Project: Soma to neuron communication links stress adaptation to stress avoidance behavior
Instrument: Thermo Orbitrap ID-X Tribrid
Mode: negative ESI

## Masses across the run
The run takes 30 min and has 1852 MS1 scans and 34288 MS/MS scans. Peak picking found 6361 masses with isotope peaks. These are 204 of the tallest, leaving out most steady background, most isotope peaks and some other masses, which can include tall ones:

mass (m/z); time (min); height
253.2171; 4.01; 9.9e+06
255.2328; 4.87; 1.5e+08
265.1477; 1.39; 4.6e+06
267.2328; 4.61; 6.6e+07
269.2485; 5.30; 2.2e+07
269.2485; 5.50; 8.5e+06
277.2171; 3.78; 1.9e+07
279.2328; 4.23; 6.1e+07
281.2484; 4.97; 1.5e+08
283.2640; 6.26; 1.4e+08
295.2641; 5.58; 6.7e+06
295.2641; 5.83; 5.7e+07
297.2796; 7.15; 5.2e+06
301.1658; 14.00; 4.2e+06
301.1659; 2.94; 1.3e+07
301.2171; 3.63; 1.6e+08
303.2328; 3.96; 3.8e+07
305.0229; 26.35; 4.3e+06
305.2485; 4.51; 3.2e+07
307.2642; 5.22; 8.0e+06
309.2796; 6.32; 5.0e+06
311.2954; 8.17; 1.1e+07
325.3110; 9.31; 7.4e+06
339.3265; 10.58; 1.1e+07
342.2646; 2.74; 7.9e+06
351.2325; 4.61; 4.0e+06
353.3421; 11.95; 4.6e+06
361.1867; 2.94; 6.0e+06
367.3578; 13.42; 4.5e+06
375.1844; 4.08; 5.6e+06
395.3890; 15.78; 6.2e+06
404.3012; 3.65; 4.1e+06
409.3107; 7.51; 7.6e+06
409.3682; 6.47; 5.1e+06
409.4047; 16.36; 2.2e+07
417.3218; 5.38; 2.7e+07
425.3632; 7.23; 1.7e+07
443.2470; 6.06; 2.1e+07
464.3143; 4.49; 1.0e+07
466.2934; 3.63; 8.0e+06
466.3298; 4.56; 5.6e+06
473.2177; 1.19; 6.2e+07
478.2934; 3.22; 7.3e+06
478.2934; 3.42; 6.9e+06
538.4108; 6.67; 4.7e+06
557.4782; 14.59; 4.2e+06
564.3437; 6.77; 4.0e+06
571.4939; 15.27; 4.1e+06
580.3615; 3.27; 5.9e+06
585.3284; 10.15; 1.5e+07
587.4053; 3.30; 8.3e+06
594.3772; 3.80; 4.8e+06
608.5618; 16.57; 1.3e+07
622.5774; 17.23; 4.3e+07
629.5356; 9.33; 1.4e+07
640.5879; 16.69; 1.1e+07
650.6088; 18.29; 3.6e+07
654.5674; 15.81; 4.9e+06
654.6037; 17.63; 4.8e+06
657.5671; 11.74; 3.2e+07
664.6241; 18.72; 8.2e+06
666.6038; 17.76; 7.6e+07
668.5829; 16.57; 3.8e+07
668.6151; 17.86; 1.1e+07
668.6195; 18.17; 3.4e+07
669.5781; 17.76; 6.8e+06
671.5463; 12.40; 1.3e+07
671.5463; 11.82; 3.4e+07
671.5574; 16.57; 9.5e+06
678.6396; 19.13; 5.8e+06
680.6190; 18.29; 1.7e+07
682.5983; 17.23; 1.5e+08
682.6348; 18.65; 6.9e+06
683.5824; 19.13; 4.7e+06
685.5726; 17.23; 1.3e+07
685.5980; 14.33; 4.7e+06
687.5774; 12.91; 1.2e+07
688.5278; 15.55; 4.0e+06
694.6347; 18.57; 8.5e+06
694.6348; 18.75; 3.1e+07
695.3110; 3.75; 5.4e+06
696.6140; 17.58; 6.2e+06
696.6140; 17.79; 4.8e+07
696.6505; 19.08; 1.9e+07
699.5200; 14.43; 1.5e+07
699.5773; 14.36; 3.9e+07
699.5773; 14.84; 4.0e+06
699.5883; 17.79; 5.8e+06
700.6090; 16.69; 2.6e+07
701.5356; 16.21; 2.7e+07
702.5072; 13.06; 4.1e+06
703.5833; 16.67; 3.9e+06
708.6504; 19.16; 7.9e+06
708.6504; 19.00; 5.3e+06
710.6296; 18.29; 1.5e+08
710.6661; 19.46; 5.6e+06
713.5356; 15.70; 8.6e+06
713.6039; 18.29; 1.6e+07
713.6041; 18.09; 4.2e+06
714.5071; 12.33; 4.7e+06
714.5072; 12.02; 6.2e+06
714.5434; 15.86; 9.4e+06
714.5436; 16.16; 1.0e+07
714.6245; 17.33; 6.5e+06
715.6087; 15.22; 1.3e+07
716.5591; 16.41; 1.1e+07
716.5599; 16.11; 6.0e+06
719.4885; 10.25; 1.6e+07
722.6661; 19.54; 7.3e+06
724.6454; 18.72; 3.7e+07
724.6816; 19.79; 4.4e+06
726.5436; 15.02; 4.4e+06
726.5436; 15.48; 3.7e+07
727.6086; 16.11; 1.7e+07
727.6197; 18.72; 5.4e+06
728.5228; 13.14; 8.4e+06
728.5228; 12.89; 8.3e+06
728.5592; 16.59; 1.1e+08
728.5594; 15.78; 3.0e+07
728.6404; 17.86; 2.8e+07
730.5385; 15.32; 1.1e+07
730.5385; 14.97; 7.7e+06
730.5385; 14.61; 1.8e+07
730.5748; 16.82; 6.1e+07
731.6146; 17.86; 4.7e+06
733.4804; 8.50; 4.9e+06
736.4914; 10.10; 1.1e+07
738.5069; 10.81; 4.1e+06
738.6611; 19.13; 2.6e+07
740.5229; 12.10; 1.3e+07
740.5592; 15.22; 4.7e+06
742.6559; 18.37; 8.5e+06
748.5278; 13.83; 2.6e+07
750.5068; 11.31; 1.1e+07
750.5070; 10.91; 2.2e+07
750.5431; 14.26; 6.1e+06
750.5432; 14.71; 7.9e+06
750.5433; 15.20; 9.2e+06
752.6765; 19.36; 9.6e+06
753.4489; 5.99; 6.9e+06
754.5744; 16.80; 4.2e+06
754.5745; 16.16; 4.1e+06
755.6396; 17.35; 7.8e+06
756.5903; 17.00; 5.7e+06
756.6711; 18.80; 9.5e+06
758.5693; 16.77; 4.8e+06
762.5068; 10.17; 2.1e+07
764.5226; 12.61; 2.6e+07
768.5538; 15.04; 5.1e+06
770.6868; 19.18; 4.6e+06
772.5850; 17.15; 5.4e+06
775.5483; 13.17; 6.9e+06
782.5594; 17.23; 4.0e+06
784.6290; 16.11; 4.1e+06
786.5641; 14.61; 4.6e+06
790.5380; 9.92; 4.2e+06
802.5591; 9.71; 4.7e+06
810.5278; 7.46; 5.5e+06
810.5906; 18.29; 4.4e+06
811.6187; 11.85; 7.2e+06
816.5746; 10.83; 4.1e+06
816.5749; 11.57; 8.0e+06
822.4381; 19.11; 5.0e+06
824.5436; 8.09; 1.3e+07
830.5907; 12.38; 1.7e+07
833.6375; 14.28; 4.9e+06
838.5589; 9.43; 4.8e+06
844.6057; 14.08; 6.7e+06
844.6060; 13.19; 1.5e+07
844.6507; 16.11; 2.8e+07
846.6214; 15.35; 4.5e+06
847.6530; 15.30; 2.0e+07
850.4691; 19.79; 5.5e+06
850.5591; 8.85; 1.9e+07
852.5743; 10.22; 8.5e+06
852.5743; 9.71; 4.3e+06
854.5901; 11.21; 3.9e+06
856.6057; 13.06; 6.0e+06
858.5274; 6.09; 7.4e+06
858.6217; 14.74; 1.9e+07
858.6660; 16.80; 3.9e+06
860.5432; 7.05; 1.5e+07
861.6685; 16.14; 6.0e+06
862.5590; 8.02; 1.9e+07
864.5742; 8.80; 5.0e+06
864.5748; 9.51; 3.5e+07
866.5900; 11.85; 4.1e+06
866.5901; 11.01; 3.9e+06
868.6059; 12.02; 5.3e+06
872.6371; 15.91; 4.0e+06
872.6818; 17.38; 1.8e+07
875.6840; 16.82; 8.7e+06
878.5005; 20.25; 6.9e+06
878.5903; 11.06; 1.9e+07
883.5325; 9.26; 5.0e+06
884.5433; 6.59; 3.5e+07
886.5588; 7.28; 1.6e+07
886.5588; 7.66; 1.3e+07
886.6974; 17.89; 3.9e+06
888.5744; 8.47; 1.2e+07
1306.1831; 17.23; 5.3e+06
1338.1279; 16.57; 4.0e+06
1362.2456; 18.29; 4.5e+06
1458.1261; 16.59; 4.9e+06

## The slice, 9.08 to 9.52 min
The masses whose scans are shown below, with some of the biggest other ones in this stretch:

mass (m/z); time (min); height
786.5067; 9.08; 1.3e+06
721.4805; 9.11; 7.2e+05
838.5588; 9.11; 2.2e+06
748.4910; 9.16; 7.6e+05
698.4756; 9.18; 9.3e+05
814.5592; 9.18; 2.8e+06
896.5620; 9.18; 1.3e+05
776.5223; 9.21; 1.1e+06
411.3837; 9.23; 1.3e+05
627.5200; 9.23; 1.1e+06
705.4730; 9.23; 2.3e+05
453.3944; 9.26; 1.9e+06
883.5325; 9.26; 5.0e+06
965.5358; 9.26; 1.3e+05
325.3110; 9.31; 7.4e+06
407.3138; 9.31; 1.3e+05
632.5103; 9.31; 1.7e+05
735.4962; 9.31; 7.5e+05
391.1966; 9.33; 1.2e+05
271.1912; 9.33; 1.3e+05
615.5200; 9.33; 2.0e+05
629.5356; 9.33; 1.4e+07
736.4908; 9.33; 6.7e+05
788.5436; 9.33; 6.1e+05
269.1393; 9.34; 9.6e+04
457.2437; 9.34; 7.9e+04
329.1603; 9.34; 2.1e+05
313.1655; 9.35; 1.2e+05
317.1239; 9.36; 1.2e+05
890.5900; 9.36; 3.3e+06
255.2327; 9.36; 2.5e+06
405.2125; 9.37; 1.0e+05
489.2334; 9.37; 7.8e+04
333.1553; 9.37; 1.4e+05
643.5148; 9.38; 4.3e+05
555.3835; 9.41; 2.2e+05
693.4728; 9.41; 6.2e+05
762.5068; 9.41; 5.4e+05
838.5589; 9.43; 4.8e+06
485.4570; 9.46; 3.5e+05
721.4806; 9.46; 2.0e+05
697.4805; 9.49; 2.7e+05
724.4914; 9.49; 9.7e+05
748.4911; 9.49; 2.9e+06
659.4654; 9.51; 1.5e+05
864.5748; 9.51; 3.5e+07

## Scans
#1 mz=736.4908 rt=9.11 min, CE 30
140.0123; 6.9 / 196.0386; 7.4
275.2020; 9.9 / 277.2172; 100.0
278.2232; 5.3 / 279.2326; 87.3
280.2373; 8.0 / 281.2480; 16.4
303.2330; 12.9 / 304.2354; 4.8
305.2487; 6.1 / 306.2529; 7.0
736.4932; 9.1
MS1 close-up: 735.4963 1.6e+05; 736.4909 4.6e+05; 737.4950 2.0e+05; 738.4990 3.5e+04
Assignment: phosphatidylethanolamine; PE 18:2_18:3; C41H72NO8P; [M-H]-.
Peaks:
  736.4932 C41H71NO8P- precursor
  305.2487 C20H33O2-
  303.2330 C20H31O2-
  281.2480 C18H33O2-
  279.2326 C18H31O2-
  277.2172 C18H29O2-
  275.2020 C18H27O2-
  196.0386 C5H11NO5P-
  140.0123 C2H7NO4P-

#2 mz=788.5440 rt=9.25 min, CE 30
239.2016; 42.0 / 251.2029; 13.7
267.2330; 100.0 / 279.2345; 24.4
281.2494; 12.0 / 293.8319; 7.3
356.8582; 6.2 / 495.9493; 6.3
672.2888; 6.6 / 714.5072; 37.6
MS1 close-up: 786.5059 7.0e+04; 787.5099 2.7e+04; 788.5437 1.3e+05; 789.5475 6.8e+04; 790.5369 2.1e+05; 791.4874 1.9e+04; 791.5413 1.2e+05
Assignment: Fragments are those of a phosphatidylcholine. Mass fits PC 15:1_17:1, C40H76NO8P, as [M+CH3COO]-. Chain lengths come from the fragments; sn-positions and double-bond positions are open.
Peaks:
  714.5072 C39H73NO8P-
  281.2494 C18H33O2-
  267.2330 C17H31O2-
  239.2016 C15H27O2-

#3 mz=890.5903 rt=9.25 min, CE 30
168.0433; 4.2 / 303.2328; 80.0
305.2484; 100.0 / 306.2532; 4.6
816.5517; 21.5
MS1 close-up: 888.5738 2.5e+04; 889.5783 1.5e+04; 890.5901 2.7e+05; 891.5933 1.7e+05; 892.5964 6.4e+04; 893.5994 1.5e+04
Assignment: Lipid: PC 20:3_20:4 (C48H82NO8P, [M+CH3COO]-).
Peaks:
  305.2484 C20H33O2-
  303.2328 C20H31O2-
  168.0433 C4H11NO4P-

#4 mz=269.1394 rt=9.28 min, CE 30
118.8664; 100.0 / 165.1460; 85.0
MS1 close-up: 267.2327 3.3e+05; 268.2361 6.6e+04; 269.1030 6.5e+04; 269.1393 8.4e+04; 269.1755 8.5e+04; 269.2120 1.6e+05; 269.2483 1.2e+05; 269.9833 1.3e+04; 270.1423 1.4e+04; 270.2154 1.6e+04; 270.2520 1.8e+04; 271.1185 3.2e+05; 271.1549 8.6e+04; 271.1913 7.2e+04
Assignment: Tentative composition C14H21O5-. This scan alone may not settle the call. The spectrum may be mixed.

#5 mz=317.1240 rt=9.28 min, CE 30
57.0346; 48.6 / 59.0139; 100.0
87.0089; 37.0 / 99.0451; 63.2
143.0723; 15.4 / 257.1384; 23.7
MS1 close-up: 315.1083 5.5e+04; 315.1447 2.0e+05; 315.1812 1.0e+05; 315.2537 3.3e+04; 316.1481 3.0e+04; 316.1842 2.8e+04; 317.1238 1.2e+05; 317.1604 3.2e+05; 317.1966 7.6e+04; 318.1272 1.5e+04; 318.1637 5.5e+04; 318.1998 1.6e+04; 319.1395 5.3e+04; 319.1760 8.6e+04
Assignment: Tentative composition C14H21O8-. The spectrum may be mixed.
Peaks:
  143.0723 C7H11O3-
  99.0451 C5H7O2-
  87.0089 C3H3O3-
  59.0139 C2H3O2-
  57.0346 C3H5O-

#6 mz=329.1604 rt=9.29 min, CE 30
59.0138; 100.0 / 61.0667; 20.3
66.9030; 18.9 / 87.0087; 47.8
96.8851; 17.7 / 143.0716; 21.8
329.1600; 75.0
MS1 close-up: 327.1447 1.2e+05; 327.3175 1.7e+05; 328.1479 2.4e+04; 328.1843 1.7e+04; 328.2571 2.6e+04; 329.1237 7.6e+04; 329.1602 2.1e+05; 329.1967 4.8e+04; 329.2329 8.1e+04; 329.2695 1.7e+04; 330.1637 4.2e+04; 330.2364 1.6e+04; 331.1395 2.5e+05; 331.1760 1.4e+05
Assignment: Tentative composition C16H25O7-. This scan alone may not settle the call. The spectrum may be mixed.
Peaks:
  329.1600 C16H25O7- precursor
  143.0716 C7H11O3-
  87.0087 C3H3O3-
  61.0667 C3H9O-
  59.0138 C2H3O2-

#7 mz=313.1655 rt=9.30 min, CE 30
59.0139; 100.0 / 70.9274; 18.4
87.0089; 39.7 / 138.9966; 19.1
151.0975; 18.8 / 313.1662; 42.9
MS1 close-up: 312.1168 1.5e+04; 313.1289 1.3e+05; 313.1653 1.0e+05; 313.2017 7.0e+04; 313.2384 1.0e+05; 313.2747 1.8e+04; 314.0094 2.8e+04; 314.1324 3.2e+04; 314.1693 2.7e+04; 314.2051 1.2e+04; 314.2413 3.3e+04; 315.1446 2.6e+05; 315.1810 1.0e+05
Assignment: Tentative composition C16H25O6-. This scan alone may not settle the call. The spectrum may be mixed.
Peaks:
  313.1662 C16H25O6- precursor
  151.0975 C6H15O4-
  87.0089 C3H3O3-
  59.0139 C2H3O2-

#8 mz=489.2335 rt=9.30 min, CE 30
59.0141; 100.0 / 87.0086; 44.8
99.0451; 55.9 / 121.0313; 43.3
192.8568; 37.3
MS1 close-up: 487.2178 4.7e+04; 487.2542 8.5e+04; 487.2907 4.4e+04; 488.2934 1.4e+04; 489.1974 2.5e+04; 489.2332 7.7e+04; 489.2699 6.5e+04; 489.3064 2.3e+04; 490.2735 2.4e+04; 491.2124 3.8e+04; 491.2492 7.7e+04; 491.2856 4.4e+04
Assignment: Tentative composition C23H37O11-. This scan alone may not settle the call. The spectrum may be mixed.
Peaks:
  99.0451 C5H7O2-
  87.0086 C3H3O3-
  59.0141 C2H3O2-

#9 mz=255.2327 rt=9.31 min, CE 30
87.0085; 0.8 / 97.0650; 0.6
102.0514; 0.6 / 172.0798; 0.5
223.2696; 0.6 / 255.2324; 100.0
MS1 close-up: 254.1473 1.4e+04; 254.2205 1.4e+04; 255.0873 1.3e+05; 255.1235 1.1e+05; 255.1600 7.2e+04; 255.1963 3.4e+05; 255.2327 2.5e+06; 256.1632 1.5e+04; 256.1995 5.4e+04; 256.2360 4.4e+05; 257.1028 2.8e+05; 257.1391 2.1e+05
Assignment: Tentative composition C16H31O2-. May be an in-source fragment.

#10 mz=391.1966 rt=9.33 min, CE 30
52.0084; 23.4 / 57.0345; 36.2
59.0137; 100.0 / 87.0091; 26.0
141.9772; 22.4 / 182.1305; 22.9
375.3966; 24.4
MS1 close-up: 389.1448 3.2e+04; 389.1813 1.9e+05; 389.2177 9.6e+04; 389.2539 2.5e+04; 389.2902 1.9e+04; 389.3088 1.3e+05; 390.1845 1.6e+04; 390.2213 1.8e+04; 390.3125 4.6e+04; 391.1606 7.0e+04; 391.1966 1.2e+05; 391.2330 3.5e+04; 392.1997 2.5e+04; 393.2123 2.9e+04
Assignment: The ion is C18H31O9-.
Peaks:
  87.0091 C3H3O3-
  59.0137 C2H3O2-
  57.0345 C3H5O-

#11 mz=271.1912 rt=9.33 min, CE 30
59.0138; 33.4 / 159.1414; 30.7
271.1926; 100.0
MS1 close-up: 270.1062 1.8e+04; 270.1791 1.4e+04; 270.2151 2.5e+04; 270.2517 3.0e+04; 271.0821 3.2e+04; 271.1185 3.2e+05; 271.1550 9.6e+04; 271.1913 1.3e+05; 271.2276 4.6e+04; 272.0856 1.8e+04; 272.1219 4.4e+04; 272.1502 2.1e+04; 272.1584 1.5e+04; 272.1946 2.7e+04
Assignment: The ion is C15H27O4-. This scan alone may not settle the call. The spectrum may be mixed.
Peaks:
  271.1926 C15H27O4- precursor
  59.0138 C2H3O2-

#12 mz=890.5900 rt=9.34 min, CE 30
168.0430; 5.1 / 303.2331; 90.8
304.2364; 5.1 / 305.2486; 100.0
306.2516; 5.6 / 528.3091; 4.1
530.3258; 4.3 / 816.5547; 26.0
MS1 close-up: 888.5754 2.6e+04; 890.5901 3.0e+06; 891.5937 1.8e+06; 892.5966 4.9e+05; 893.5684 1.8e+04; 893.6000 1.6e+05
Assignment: PC 20:3_20:4, C48H82NO8P, [M+CH3COO]-; phosphatidylcholine by its class-specific fragments.
Peaks:
  816.5547 C47H79NO8P-
  530.3258 C27H49NO7P-
  528.3091 C27H47NO7P-
  305.2486 C20H33O2-
  303.2331 C20H31O2-
  168.0430 C4H11NO4P-

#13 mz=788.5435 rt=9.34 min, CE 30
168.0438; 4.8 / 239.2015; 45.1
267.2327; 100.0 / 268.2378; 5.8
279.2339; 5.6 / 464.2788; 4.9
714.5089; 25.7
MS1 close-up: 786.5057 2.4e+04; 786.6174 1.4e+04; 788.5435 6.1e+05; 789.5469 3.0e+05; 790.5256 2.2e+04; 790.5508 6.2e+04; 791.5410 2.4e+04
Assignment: The fragments point to phosphatidylcholine: PC 15:1_17:1, C40H76NO8P, [M+CH3COO]-.
Peaks:
  714.5089 C39H73NO8P-
  464.2788 C22H43NO7P-
  267.2327 C17H31O2-
  239.2015 C15H27O2-
  168.0438 C4H11NO4P-

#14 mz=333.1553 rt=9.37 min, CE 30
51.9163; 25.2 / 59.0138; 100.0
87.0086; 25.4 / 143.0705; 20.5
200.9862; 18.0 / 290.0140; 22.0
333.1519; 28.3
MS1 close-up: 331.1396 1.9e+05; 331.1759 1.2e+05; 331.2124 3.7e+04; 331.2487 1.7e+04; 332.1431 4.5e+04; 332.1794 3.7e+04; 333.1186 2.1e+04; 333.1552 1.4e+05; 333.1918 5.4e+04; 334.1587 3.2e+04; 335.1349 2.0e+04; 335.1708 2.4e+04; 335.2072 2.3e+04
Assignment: Tentative composition C15H25O8-.
Peaks:
  333.1519 C15H25O8- precursor
  143.0705 C7H11O3-
  87.0086 C3H3O3-
  59.0138 C2H3O2-

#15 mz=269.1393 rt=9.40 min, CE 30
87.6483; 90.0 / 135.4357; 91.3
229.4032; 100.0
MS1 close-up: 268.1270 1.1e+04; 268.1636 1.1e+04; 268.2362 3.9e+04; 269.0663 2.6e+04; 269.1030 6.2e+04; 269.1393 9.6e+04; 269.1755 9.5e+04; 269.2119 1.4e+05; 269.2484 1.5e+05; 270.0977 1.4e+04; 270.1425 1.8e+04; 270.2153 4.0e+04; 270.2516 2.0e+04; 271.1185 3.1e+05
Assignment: Tentative composition C14H21O5-. This scan alone may not settle the call. The spectrum may be mixed.

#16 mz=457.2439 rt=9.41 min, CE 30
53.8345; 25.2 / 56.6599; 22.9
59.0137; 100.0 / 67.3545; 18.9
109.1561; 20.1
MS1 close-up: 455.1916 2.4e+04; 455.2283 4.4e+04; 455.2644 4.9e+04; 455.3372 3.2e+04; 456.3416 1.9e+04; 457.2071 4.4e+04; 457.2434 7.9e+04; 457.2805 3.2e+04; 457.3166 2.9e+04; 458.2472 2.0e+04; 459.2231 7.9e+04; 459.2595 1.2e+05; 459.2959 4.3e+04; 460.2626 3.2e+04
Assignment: Tentative composition C23H37O9-. This scan alone may not settle the call. The spectrum may be mixed.
Peaks:
  59.0137 C2H3O2-

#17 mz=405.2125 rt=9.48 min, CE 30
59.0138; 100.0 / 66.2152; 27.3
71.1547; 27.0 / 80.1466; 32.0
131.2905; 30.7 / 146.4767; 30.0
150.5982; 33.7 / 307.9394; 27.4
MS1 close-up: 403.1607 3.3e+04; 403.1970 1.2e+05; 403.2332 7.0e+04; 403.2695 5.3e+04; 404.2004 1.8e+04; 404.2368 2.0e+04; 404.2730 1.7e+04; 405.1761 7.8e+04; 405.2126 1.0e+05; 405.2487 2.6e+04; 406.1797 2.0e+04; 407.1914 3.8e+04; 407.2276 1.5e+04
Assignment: The ion is C19H33O9-. This scan alone may not settle the call. Some main peaks are unassigned, so the spectrum may be mixed. The spectrum may be mixed.

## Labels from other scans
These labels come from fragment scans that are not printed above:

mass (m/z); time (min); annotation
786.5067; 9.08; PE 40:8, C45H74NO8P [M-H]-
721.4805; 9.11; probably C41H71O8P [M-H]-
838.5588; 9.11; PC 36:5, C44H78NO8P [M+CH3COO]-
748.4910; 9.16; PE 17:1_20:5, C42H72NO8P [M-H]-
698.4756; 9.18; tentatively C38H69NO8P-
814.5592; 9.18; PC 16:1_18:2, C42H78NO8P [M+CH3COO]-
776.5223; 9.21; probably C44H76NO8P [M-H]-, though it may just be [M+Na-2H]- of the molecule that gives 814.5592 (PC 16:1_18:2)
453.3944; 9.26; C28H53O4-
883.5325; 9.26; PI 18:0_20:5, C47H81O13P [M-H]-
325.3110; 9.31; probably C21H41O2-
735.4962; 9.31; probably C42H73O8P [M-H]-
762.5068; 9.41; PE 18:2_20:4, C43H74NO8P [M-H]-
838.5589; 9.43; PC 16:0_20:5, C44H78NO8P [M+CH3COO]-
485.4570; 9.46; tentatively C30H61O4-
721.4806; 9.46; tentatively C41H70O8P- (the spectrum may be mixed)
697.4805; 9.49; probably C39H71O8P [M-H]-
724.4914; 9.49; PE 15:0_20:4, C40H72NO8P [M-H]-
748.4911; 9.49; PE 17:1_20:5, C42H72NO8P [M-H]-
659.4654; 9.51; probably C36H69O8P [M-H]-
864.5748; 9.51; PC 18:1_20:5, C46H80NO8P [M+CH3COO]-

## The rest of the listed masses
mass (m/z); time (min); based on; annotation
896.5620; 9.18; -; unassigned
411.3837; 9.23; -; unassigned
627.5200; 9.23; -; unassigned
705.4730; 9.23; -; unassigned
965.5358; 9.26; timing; probably [M-H+CH3COONa]- of the molecule that gives 883.5325 (PI 18:0_20:5)
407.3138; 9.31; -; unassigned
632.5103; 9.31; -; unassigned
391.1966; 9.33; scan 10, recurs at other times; C18H31O9- (perhaps background, or a peak's tail)
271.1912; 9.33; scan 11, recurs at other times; probably C15H27O4- (the spectrum may be mixed) (perhaps background, or a peak's tail)
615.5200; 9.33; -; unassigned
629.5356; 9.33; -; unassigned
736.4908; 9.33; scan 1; PE 18:2_18:3, C41H72NO8P [M-H]-
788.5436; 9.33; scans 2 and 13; PC 15:1_17:1, C40H76NO8P [M+CH3COO]-
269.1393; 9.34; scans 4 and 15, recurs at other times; tentatively C14H21O5- (the spectrum may be mixed) (perhaps background, or a peak's tail)
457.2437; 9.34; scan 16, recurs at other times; tentatively C23H37O9- (the spectrum may be mixed) (perhaps background, or a peak's tail)
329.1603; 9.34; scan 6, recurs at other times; tentatively C16H25O7- (the spectrum may be mixed) (perhaps background, or a peak's tail)
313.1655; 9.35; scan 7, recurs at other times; tentatively C16H25O6- (the spectrum may be mixed) (perhaps background, or a peak's tail)
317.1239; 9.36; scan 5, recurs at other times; tentatively C14H21O8- (the spectrum may be mixed) (perhaps background, or a peak's tail)
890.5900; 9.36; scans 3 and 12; PC 20:3_20:4, C48H82NO8P [M+CH3COO]-
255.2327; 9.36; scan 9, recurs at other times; tentatively C16H31O2- (perhaps background, or a peak's tail)
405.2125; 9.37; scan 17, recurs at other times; probably C19H33O9- (the spectrum may be mixed) (perhaps background, or a peak's tail)
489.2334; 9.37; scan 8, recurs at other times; tentatively C23H37O11- (the spectrum may be mixed) (perhaps background, or a peak's tail)
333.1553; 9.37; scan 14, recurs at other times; tentatively C15H25O8- (perhaps background, or a peak's tail)
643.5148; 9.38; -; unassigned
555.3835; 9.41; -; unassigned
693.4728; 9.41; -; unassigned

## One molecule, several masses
- At 9.26 min, 2 masses probably come from one molecule, PI 18:0_20:5 (C47H81O13P): 883.5325 [M-H]- and 965.5358 [M-H+CH3COONa]-.